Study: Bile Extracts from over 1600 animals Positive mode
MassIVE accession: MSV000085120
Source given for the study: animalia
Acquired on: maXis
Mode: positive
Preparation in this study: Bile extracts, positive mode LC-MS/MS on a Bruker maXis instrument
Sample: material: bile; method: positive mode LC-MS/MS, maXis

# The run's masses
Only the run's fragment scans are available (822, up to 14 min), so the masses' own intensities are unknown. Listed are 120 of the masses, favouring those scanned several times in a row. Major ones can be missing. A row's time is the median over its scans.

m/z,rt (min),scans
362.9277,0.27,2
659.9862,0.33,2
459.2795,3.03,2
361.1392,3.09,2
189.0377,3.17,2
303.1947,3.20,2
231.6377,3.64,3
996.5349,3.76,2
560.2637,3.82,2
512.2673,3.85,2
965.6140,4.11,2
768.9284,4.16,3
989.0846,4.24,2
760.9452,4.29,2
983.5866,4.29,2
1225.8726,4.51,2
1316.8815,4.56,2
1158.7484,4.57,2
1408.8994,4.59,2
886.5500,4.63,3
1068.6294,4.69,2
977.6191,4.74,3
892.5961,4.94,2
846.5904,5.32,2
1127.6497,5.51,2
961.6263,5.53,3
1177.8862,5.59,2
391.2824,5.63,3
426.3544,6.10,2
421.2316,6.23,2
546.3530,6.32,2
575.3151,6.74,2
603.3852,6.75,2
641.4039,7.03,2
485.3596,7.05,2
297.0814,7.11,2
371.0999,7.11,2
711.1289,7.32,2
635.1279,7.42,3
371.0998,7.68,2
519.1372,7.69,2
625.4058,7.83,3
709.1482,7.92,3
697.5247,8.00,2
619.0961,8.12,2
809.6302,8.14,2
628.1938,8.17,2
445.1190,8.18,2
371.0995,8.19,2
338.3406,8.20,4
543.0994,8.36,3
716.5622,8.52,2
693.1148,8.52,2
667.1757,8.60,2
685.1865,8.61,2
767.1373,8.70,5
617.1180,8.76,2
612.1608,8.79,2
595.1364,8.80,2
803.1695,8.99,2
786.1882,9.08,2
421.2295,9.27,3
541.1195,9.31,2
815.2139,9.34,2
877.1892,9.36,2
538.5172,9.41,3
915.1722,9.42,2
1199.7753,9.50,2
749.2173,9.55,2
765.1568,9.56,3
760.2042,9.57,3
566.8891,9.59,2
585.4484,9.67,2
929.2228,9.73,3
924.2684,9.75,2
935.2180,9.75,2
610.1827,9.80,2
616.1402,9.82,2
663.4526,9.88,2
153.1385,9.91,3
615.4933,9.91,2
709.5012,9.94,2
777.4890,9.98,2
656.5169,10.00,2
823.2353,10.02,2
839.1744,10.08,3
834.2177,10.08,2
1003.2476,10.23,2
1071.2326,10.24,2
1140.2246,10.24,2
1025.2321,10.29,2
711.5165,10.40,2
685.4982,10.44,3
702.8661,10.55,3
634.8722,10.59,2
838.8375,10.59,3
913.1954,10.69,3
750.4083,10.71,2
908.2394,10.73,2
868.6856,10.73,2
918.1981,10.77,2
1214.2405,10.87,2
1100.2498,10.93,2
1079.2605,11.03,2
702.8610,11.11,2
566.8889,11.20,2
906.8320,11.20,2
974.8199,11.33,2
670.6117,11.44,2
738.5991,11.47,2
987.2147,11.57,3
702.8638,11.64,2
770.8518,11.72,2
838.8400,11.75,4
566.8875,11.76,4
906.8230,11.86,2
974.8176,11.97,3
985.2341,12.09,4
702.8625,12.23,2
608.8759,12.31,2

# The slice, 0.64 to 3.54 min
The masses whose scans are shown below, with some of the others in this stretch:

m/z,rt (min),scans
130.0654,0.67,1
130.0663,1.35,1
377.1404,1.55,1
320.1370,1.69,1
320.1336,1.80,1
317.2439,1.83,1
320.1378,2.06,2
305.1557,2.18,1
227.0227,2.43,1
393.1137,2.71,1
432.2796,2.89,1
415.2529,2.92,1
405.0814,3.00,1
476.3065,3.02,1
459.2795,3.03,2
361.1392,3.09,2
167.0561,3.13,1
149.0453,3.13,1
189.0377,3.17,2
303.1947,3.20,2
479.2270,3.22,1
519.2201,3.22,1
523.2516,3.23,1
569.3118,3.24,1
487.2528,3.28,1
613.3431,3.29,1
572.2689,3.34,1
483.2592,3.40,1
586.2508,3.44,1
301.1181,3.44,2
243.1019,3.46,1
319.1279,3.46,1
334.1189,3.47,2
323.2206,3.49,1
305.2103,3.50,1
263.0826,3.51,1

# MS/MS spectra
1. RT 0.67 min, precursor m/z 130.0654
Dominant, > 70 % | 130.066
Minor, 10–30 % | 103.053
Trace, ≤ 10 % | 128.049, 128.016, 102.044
The ion is C9H8N+. Confidence 1.00.
Peak assignments: m/z 103.053 C8H7+ (HCN lost); m/z 130.066 C9H8N+ precursor

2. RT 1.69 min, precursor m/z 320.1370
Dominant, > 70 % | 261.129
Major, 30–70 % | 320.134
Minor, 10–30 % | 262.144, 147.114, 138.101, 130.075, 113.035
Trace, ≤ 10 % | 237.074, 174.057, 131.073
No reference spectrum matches. Ranked ion formulas (unconfirmed): C19H18N3O2+ 0.10.

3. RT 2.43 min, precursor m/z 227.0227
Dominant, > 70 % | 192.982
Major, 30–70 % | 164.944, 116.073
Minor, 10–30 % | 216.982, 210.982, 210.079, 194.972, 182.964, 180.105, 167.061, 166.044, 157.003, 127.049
Reads as inorganic or metal-containing ion. A better scan would help confirm this. Confidence 0.78.

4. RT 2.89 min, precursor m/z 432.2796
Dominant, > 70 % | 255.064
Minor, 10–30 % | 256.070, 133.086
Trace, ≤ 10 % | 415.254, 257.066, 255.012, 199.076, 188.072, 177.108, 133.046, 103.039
The ion is C18H42NO10+. A better scan would help confirm this. Much of the strong signal is not assigned to this ion.

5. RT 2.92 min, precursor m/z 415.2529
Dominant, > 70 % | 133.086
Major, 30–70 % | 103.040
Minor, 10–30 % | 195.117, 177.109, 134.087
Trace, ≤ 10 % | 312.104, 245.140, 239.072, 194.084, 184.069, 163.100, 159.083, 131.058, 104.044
Tentatively Nonaethylene glycol, OCCOCCOCCOCCOCCOCCOCCOCCOCCO or a related isomer (C18H38O10, [M+H]+). A better scan would help confirm this. Confidence 0.55.
Candidates for C18H38O10 [M+H]+, with the chance of each: Nonaethylene glycol, OCCOCCOCCOCCOCCOCCOCCOCCOCCO (0.34); OCCOCCOCCOCC(COCCO)COCCOCCOCCO (0.04); something else (0.62)
Peak assignments: m/z 103.040 C4H7O3+; m/z 133.086 C6H13O3+; m/z 195.117 C15H15+

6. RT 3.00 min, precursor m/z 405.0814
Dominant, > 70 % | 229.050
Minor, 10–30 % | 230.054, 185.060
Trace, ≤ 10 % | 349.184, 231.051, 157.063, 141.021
Likely formula C19H16O10 ([M+H]+, ion C19H17O10+). Confidence 0.99. Likely class: Organooxygen compounds.
Candidates for C19H16O10 [M+H]+, with the chance of each: urolithin A 8-O-glucuronide, O=C(O)C1OC(Oc2ccc3c(c2)c(=O)oc2cc(O)ccc23)C(O)C(O)C1O (0.22); O=C(O)C1OC(Oc2ccc3c(c2)oc(=O)c2cc(O)ccc23)C(O)C(O)C1O (0.17); something else (0.61)
Peak assignments: m/z 185.060 C12H9O2+; m/z 229.050 C13H9O4+

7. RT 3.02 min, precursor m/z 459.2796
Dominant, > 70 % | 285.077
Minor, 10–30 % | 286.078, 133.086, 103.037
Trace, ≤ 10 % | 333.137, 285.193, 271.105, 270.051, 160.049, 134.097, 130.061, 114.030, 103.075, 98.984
Ion formula probably C20H43O11+. A better scan would help confirm this. Much of the strong signal is not assigned to this ion.

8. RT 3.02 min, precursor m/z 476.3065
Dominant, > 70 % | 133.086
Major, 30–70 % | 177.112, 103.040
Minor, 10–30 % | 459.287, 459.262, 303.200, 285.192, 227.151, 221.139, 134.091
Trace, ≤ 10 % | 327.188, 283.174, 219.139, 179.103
[M+NH4]+ of C20H42O11; best candidate, uncertain: decaethylene glycol, OCCOCCOCCOCCOCCOCCOCCOCCOCCOCCO. Confidence 0.67.
Candidates for C20H42O11 [M+NH4]+, with the chance of each: decaethylene glycol, OCCOCCOCCOCCOCCOCCOCCOCCOCCOCCO (0.67); something else (0.33)
Peak assignments: m/z 103.040 C4H7O3+; m/z 133.086 C6H13O3+; m/z 177.112 C8H17O4+; m/z 219.139 C14H19O2+; m/z 221.139 C10H21O5+; m/z 283.174 C12H27O7+

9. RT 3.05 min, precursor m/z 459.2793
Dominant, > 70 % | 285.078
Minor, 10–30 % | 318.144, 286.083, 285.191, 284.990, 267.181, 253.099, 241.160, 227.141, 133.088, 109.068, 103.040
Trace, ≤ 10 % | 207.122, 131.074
Appears at about the same time as scan 8, and together they fit one molecule, C20H42O11, as [M+NH4]+ there and [M+H]+ here. That would make the ion C20H43O11+.

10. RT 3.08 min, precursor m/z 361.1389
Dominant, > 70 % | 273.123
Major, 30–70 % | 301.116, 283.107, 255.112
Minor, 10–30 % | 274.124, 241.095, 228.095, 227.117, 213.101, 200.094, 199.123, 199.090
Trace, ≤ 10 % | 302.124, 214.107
Likely formula C18H20N2O6 ([M+H]+, ion C18H21N2O6+). Confidence 0.93.
Candidates for C18H20N2O6 [M+H]+, with the chance of each: CC1=C(CCC(=O)O)C(=Cc2[nH]c(C=O)c(C)c2CCC(=O)O)NC1=O (in silico) (0.09); Cc1c(-c2[nH]c(C=O)c(CCC(=O)O)c2C)[nH]c(C=O)c1CCC(=O)O (in silico) (0.03); Cc1c(C=O)[nH]c(-c2[nH]c(C=O)c(C)c2CCC(=O)O)c1CCC(=O)O (in silico) (0.03); something else (0.85)
Peak assignments: m/z 199.123 C13H15N2+; m/z 214.107 C10H16NO4+; m/z 227.117 C14H15N2O+; m/z 255.112 C15H15N2O2+; m/z 273.123 C15H17N2O3+ (C3H4O3 lost); m/z 283.107 C16H15N2O3+ (C2H6O3 lost)

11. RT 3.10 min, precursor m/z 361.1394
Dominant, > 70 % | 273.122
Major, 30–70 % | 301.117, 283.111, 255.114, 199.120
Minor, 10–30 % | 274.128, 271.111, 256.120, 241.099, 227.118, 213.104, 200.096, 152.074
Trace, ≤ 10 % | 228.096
Likely formula C18H20N2O6 ([M+H]+, ion C18H21N2O6+). Confidence 0.84.
Peak assignments: m/z 213.104 C13H13N2O+; m/z 227.118 C14H15N2O+; m/z 241.099 C14H13N2O2+; m/z 255.114 C15H15N2O2+; m/z 273.122 C15H17N2O3+ (C3H4O3 lost); m/z 301.117 C16H17N2O4+ (C2H4O2 lost)

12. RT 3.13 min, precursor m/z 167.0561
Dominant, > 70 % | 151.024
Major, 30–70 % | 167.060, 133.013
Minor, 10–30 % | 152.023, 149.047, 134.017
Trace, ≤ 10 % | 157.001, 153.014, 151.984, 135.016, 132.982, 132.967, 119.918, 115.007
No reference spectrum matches. Ranked ion formulas (unconfirmed): C6H15OS2+ 0.34. Losses from the precursor: H2O to 149.047.

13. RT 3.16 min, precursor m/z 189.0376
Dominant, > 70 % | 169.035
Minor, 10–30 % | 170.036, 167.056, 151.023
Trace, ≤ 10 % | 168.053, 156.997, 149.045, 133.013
Ion formula probably C5H10NaO6+. This ion alone may not settle the call. Much of the strong signal is not assigned to this ion.

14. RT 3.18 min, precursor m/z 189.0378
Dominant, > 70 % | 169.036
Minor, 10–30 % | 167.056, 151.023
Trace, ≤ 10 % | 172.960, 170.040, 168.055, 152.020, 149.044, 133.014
Ion formula probably C5H10NaO6+. This ion alone may not settle the call. Much of the strong signal is not assigned to this ion.

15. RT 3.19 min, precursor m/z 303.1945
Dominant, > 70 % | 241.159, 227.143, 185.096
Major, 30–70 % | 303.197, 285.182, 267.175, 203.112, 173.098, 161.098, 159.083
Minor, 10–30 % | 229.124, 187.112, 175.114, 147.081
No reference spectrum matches. No formula scored well. Losses from the precursor: 2 H2O to 267.175.

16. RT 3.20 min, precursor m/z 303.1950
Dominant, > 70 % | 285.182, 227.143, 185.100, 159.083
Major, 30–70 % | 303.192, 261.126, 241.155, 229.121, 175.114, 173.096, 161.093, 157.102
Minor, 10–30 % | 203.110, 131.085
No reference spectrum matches. No formula scored well. Low-mass fragments fit 157.102 C12H13+.

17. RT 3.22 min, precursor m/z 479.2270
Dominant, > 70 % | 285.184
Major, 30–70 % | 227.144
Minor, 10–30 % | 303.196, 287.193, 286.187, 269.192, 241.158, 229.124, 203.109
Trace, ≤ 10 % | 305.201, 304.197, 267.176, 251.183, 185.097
Ion formula probably C25H35O9+. Confidence 0.88.
Candidates for C25H34O9 [M+H]+, with the chance of each: 4-methoxy-17beta-estradiol 3-O-(beta-glucuronate), COc1c(OC2OC(C(=O)O)C(O)C(O)C2O)ccc2c1CCC1C2CCC2(C)C(O)CCC12 (0.10); 2-methoxy-17beta-estradiol 3-O-(beta-glucuronate), COc1cc2c(cc1OC1OC(C(=O)O)C(O)C(O)C1O)CCC1C2CCC2(C)C(O)CCC12 (0.05); something else (0.85)
Peak assignments: m/z 185.097 C13H13O+; m/z 227.144 C16H19O+; m/z 229.124 C15H17O2+; m/z 241.158 C17H21O+; m/z 267.176 C19H23O+; m/z 269.192 C19H25O+; m/z 285.184 C19H25O2+; m/z 303.196 C19H27O3+

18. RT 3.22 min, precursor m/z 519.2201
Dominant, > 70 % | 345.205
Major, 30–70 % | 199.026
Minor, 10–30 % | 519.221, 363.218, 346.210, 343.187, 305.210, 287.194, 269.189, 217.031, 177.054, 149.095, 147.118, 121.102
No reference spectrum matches. No formula scored well. Losses from the precursor: C6H8O6 to 343.187. Low-mass fragments fit 147.118 C11H15+, 121.102 C9H13+.

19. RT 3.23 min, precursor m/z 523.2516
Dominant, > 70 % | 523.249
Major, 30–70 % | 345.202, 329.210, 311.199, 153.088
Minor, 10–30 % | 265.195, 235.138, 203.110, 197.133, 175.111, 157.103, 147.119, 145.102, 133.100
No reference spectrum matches. No formula scored well. Low-mass fragments fit 145.102 C11H13+.

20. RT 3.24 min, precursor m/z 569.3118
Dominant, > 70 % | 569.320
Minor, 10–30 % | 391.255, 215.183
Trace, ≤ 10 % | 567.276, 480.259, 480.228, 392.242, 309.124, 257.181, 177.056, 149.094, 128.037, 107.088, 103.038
Ion formula probably C24H50NaO13+. This ion alone may not settle the call.

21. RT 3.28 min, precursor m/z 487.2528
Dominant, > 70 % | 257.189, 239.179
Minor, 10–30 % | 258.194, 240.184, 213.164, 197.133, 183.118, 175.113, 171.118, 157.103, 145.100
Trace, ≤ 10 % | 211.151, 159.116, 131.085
Ion formula probably C24H39O10+. Confidence 0.54.
Peak assignments: m/z 131.085 C10H11+; m/z 157.103 C12H13+; m/z 159.116 C12H15+; m/z 171.118 C13H15+; m/z 175.113 C12H15O+; m/z 183.118 C14H15+; m/z 197.133 C15H17+; m/z 213.164 C16H21+; m/z 239.179 C18H23+; m/z 257.189 C18H25O+

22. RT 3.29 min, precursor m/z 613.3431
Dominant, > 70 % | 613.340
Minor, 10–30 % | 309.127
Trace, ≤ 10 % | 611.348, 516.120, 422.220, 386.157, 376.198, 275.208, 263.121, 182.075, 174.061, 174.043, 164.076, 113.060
Ion formula probably C26H54NaO14+. This ion alone may not settle the call.

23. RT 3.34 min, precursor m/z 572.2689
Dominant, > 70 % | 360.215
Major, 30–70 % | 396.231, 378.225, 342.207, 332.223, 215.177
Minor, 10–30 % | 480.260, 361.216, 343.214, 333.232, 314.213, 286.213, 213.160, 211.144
Ion formula probably C27H42NO12+. Confidence 0.54.
Peak assignments: m/z 314.213 C20H28NO2+; m/z 332.223 C20H30NO3+; m/z 342.207 C21H28NO3+; m/z 343.214 C18H31O6+; m/z 480.260 C25H38NO8+ (C2H4O4 lost)

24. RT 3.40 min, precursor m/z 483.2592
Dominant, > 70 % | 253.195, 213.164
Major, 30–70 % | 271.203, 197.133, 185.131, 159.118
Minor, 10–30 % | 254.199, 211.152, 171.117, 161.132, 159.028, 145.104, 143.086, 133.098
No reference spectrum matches. No formula scored well. Low-mass fragments fit 161.132 C12H17+, 159.118 C12H15+, 143.086 C11H11+.

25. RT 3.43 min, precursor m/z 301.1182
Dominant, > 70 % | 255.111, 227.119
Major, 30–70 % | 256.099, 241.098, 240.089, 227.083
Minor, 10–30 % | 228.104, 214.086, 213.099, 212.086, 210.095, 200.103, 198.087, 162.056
Likely formula C16H16N2O4 ([M+H]+, ion C16H17N2O4+). Confidence 0.82.
Candidates, with the chance of each: C=CC1=C(C)C(=CC2=NC(=O)C(CCC(=O)O)=C2C)NC1=O as [M+H]+ (0.20); CCc1cc(=O)n(C)c2c1C(=O)C1=C(NC(O)C=C1C)C2=O as [M+H]+ (0.07); C=CC1=C(C)C(=O)NC1(O)C=C1NC(=O)C(CCC(=O)O)=C1C as [M+H-H2O]+ (0.05); something else (0.68)
Peak assignments: m/z 162.056 C9H8NO2+; m/z 214.086 C13H12NO2+ (C3H5NO2 lost); m/z 227.083 C13H11N2O2+ (C3H6O2 lost); m/z 227.119 C14H15N2O+ (C2H2O3 lost); m/z 228.104 C14H14NO2+ (C2H3NO2 lost); m/z 241.098 C14H13N2O2+ (C2H4O2 lost); m/z 255.111 C15H15N2O2+ (CH2O2 lost); m/z 256.099 C15H14NO3+ (CH3NO lost)

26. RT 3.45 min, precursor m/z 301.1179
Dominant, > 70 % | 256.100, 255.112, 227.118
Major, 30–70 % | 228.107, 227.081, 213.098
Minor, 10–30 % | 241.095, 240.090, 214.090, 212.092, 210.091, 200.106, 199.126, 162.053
Ion formula probably C16H17N2O4+. A better scan would help confirm this.

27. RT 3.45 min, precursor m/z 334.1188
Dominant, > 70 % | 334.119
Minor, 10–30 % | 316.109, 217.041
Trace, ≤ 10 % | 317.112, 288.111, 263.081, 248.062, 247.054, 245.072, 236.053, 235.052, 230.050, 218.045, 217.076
Likely formula C16H16FN3O4 ([M+H]+, ion C16H17FN3O4+). Confidence 0.96. Likely class: Quinolines and derivatives.
Candidates for C16H16FN3O4 [M+H]+, with the chance of each: O=CNCCNc1cc2c(cc1F)c(=O)c(C(=O)O)cn2C1CC1 (in silico) (0.11); CCn1cc(C(=O)O)c(=O)c2cc(F)c(N3CCNC(=O)C3)cc21 (0.04); something else (0.85)
Peak assignments: m/z 247.054 C12H8FN2O3+ (C4H9NO lost); m/z 248.062 C15H7FN3+; m/z 316.109 C16H15FN3O3+ (H2O lost); m/z 334.119 C16H17FN3O4+ precursor

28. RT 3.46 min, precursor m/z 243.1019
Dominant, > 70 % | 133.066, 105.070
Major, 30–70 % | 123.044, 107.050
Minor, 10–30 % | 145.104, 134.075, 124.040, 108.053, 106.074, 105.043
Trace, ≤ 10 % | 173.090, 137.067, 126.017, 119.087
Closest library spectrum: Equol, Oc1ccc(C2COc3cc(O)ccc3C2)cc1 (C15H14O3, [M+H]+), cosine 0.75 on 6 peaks; too weak to name it. Ranked ion formulas (unconfirmed): C15H15O3+ 0.74. Assuming C15H15O3+: assigned ions: 133.066 C9H9O+, 123.044 C7H7O2+, 107.050 C7H7O+, 105.070 C8H9+.

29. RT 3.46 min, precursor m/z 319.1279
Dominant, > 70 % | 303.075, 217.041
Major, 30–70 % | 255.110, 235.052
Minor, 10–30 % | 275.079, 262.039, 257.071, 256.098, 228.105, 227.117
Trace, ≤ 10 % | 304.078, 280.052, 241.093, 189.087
Ion formula probably C16H19N2O5+. This ion alone may not settle the call. Confidence 0.73.
Peak assignments: m/z 189.087 C7H13N2O4+; m/z 227.117 C14H15N2O+ (C2H4O4 lost); m/z 256.098 C15H14NO3+ (CH5NO2 lost)

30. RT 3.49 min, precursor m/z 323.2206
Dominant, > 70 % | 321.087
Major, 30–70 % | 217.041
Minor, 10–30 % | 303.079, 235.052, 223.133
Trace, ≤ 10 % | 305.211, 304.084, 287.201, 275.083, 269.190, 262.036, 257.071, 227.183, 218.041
Ion formula probably C19H31O4+. Much of the strong signal is not assigned to this ion.

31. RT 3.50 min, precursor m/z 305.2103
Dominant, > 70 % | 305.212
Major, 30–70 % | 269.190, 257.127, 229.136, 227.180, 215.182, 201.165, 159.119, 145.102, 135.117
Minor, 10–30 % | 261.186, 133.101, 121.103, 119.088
The ion is C19H29O3+.

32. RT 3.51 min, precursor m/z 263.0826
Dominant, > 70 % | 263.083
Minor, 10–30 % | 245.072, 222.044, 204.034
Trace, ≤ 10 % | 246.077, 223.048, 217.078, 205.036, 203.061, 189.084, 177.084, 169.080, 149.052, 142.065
Likely formula C13H11FN2O3 ([M+H]+, ion C13H12FN2O3+). Confidence 0.99. Likely class: Quinolines and derivatives.
Candidates for C13H11FN2O3 [M+H]+, with the chance of each: Nc1cc2c(cc1F)c(=O)c(C(=O)O)cn2C1CC1 (0.38); something else (0.62)
Peak assignments: m/z 149.052 C8H6FN2+; m/z 189.084 C11H10FN2+ (C2H2O3 lost); m/z 203.061 C11H8FN2O+ (C2H4O2 lost); m/z 217.078 C12H10FN2O+ (CH2O2 lost); m/z 245.072 C13H10FN2O2+ (H2O lost); m/z 263.083 C13H12FN2O3+ precursor

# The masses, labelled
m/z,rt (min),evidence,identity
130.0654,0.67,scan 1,C9H8N+
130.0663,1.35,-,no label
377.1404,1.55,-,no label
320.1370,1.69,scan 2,no label
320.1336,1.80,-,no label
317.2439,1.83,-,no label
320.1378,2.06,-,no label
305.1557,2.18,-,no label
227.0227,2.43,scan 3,probably an inorganic or metal-containing ion
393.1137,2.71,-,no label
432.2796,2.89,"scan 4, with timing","probably [M+NH4]+ of the molecule that gives 415.2529 (tentatively Nonaethylene glycol or an isomer), usually a lab contaminant"
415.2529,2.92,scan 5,"tentatively Nonaethylene glycol or an isomer, C18H38O10 [M+H]+, usually a lab contaminant"
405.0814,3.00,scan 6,probably C19H16O10 [M+H]+
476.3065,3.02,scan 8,"tentatively decaethylene glycol, C20H42O11 [M+NH4]+, usually a lab contaminant"
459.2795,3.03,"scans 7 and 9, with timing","probably [M+H]+ of the molecule that gives 476.3065 (tentatively decaethylene glycol), usually a lab contaminant"
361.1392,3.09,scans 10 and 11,probably C18H20N2O6 [M+H]+
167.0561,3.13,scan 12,no label
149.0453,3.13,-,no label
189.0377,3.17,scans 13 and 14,tentatively C5H10NaO6+ (the spectrum may be mixed)
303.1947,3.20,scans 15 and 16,no label
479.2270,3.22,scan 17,tentatively C25H35O9+
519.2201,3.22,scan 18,no label
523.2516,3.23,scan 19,no label
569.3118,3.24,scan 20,tentatively C24H50NaO13+
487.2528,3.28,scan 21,tentatively C24H39O10+
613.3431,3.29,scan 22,tentatively C26H54NaO14+
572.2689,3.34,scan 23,tentatively C27H42NO12+
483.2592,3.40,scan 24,no label
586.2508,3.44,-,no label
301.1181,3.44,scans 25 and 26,probably C16H16N2O4 [M+H]+
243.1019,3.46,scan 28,no label
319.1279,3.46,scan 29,tentatively C16H19N2O5+
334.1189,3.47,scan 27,probably C16H16FN3O4 [M+H]+
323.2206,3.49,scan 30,tentatively C19H31O4+ (the spectrum may be mixed)
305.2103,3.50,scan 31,probably C19H29O3+
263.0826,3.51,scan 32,probably C13H11FN2O3 [M+H]+

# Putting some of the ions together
- At 2.92 min, 2 masses probably come from one molecule, tentatively Nonaethylene glycol or an isomer (C18H38O10), usually a lab contaminant: 415.2529 [M+H]+ and 432.2796 [M+NH4]+.
- At 3.02 min, 2 masses probably come from one molecule, tentatively decaethylene glycol (C20H42O11), usually a lab contaminant: 476.3065 [M+NH4]+ and 459.2795 [M+H]+.